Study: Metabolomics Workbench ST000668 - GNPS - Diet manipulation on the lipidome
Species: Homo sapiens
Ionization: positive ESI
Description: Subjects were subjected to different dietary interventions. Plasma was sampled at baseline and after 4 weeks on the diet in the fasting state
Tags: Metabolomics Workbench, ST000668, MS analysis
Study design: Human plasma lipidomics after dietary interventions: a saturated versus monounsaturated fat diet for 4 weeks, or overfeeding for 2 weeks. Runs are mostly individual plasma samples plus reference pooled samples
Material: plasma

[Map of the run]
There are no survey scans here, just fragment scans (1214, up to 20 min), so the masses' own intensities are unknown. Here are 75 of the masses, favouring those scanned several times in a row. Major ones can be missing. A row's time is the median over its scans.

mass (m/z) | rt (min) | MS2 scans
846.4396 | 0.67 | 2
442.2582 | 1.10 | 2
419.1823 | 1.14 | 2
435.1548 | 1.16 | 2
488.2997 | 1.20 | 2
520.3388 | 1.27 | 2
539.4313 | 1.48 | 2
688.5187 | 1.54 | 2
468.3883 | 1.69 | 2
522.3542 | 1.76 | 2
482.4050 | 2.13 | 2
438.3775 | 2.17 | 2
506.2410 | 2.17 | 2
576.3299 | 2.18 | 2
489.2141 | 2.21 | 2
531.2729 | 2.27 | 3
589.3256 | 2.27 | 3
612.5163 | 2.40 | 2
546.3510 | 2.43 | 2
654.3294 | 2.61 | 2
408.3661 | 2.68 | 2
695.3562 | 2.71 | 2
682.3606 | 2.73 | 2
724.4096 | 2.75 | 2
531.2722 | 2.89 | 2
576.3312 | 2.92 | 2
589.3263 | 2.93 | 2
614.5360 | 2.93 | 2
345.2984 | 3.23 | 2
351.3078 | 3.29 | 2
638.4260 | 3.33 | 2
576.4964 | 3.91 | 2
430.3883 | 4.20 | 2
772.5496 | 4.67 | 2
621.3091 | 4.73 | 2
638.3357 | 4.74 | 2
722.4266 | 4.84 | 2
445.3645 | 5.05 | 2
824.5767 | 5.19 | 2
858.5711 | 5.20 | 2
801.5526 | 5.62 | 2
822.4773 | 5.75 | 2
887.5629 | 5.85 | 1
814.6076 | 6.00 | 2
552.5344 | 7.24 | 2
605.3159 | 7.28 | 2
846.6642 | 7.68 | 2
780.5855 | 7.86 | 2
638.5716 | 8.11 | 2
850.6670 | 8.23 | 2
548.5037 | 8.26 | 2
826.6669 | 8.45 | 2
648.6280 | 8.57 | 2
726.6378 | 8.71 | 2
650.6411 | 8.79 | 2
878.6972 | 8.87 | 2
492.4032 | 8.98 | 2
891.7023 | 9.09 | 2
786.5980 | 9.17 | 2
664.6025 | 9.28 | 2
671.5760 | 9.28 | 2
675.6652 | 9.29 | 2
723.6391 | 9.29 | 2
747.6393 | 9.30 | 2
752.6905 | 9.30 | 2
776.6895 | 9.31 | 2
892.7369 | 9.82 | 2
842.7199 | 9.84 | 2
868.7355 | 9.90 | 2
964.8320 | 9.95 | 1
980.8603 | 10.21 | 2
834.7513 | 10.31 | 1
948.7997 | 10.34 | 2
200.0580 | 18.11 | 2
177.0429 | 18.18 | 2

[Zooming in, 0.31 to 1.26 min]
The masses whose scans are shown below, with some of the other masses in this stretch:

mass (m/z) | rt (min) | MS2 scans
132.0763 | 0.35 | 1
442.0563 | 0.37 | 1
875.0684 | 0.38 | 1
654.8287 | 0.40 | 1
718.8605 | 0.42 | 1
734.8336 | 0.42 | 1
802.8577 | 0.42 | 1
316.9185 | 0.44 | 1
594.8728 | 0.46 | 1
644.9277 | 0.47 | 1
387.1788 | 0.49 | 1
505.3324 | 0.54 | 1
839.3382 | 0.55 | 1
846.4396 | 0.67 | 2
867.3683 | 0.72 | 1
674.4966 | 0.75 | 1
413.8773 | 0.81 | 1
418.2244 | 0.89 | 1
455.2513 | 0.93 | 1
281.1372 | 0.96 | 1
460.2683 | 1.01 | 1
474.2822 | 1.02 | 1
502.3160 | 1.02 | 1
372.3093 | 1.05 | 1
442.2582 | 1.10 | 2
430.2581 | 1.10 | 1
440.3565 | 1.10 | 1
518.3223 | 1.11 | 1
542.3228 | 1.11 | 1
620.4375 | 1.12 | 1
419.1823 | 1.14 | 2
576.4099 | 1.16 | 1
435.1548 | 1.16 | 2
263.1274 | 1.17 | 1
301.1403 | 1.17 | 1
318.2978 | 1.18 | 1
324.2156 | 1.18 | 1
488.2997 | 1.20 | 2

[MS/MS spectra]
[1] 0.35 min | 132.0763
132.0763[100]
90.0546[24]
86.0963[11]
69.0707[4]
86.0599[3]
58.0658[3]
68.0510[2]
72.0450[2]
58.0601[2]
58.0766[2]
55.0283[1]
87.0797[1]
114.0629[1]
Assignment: Assigned product ions: 90.0546 C3H8NO2+, 72.0450 C3H6NO+, 58.0658 C3H8N+, 55.0283 C2H3N2+. C4H9N3O2, seen as [M+H]+; assigned to Creatine, CN(CC(=O)O)C(=N)N. Class: Carboxylic acids and derivatives.
Ranked candidates for C4H9N3O2 [M+H]+:
  0.91 Creatine, CN(CC(=O)O)C(=N)N
  0.09 other

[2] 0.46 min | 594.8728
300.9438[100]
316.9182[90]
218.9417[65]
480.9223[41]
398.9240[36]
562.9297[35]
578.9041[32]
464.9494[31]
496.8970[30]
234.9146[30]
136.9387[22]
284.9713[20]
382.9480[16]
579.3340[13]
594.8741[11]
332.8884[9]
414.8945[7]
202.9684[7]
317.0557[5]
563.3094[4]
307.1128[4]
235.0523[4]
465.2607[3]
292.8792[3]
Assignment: Reads as inorganic or metal-containing ion.

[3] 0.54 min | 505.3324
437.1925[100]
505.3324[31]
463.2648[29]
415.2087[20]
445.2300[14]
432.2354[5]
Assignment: Ion formula probably C24H50NaO9+. This ion alone may not settle the call. Much of the strong signal is not assigned to this ion.

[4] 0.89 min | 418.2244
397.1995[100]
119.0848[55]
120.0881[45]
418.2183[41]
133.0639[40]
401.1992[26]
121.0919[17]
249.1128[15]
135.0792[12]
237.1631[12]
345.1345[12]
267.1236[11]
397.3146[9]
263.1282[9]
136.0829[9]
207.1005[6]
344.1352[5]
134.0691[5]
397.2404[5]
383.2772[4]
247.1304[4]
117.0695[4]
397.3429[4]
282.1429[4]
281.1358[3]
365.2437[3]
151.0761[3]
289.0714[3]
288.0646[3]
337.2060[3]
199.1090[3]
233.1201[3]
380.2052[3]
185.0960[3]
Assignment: Losses from the precursor: NH3 to 401.1992. By mass alone: 119.0848 C9H11+.

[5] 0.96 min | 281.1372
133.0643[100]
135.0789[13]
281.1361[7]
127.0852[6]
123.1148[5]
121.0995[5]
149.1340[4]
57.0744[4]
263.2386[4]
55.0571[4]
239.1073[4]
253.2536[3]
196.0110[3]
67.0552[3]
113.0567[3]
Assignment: Losses from the precursor: C6H10O4 to 135.0789. Ion C15H21O5+, likely [M+H]+ of C15H20O5; structure open.

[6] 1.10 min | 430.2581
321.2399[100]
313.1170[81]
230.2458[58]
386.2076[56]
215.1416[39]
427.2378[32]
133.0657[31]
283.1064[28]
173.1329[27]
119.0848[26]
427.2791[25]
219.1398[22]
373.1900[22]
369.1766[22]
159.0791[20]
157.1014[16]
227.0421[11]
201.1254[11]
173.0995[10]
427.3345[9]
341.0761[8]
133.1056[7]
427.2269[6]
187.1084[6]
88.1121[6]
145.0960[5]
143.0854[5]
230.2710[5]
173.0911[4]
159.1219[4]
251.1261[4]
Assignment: By mass alone: 173.1329 C13H17+, 157.1014 C12H13+, 143.0854 C11H11+, 88.1121 C5H14N+.

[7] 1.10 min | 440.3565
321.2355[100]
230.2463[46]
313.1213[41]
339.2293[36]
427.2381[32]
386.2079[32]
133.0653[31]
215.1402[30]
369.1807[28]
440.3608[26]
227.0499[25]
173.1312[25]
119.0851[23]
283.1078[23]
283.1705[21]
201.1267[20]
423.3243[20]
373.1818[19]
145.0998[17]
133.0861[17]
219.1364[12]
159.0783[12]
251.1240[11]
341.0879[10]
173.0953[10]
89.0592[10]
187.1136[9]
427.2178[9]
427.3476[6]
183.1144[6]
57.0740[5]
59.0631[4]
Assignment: Ion formula probably C22H50NO7+. A better scan would help confirm this. Much of the strong signal is not assigned to this ion.

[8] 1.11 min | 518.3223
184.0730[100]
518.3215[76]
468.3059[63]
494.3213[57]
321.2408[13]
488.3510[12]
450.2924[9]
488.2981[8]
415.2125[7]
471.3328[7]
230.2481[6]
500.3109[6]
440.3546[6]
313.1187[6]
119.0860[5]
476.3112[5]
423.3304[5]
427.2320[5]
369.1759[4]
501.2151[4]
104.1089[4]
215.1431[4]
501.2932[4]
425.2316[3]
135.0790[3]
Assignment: Peaks explained: 468.3059 C22H47NO7P+, 321.2408 C20H33O3+, 184.0730 C5H15NO4P+. Ion C26H49NO7P+, likely [M+H]+ of C26H48NO7P; structure open. Class: Glycerophospholipids.

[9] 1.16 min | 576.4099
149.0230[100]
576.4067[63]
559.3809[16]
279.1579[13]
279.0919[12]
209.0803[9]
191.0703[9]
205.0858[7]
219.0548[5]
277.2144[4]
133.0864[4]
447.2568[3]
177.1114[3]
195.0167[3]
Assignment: Ion formula probably C30H58NO9+. This spectrum alone may not be enough to confirm it.
Ranked candidates for C30H54O9 [M+NH4]+:
  0.24 Anapoe-X-114, CC(C)(C)CC(C)(C)c1ccc(OCCOCCOCCOCCOCCOCCOCCOCCO)cc1
  0.16 CCCCCCCCc1ccc(OCCOCCOCCOCCOCCOCCOCCOCCO)cc1
  0.60 other

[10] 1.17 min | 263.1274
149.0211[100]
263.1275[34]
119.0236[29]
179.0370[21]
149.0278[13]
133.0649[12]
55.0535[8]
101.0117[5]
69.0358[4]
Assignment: Assigned ions: 133.0649 C9H9O+, 55.0535 C4H7+. Ion formula probably C15H19O4+. Much of the strong signal is not assigned to this ion.

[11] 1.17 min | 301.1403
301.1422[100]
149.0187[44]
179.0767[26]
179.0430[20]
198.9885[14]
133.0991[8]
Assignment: Ion C16H22NaO4+, likely [M+Na]+ of C16H22O4; structure open. Much of the strong signal is not assigned to this ion.

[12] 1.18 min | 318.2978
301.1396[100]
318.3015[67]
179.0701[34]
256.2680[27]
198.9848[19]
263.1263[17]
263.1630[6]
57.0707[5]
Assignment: Ion formula probably C18H40NO3+. A better scan would help confirm this. Much of the strong signal is not assigned to this ion.

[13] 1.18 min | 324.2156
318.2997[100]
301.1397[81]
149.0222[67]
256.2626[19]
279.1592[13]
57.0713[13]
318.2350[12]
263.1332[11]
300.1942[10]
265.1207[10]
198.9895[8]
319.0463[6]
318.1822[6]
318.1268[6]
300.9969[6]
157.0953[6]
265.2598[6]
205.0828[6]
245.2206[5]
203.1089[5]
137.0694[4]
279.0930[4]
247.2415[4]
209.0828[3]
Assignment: Losses from the precursor: C2H7N to 279.1592. Peaks explained: 279.1592 C16H23O4+, 149.0222 C8H5O3+. Ion formula probably C18H30NO4+. Much of the strong signal is not assigned to this ion.

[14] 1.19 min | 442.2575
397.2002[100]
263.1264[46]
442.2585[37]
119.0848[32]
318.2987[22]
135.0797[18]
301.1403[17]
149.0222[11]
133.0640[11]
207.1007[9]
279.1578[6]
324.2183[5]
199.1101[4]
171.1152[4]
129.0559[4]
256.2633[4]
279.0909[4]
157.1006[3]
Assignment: Losses from the precursor: C2H7N to 397.2002. Formula candidates: C19H41NO8P+ 0.25.

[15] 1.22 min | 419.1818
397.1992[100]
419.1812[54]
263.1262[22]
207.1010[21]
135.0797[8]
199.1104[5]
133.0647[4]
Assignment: Fragments: 207.1010 C12H15O3+, 135.0797 C9H11O+, 133.0647 C9H9O+. Ion formula probably C24H28NaO5+. Much of the strong signal is not assigned to this ion.

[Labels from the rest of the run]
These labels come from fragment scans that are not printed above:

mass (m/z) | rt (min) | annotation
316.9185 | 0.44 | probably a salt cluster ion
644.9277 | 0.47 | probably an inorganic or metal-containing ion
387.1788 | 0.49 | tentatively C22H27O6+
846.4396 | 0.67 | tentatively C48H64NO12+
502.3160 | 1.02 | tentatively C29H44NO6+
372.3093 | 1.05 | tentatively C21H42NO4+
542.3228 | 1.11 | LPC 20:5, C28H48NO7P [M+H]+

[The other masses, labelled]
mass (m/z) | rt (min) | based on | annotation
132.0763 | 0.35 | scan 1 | Creatine, C4H9N3O2 [M+H]+
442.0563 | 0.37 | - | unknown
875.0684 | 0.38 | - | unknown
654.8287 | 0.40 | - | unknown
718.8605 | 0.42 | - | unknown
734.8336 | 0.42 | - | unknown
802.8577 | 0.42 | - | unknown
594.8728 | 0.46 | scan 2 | probably an inorganic or metal-containing ion
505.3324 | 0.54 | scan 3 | tentatively C24H50NaO9+ (the spectrum may be mixed)
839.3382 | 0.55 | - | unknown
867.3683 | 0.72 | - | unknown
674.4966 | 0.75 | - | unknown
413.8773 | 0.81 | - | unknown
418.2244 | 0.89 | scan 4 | unknown
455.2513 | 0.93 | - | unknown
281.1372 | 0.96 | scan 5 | probably C15H20O5 [M+H]+
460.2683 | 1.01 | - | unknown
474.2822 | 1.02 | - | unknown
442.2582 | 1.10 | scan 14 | unknown
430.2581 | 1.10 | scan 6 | unknown
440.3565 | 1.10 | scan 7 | tentatively C22H50NO7+ (the spectrum may be mixed)
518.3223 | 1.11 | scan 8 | probably C26H48NO7P [M+H]+
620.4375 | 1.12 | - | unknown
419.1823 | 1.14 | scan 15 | tentatively C24H28NaO5+ (the spectrum may be mixed)
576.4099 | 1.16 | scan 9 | tentatively C30H58NO9+
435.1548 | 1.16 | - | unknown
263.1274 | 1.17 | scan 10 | tentatively C15H19O4+ (the spectrum may be mixed)
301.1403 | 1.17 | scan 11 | probably C16H22O4 [M+Na]+ (the spectrum may be mixed)
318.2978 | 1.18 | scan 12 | tentatively C18H40NO3+ (the spectrum may be mixed)
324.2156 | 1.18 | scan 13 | tentatively C18H30NO4+ (the spectrum may be mixed)
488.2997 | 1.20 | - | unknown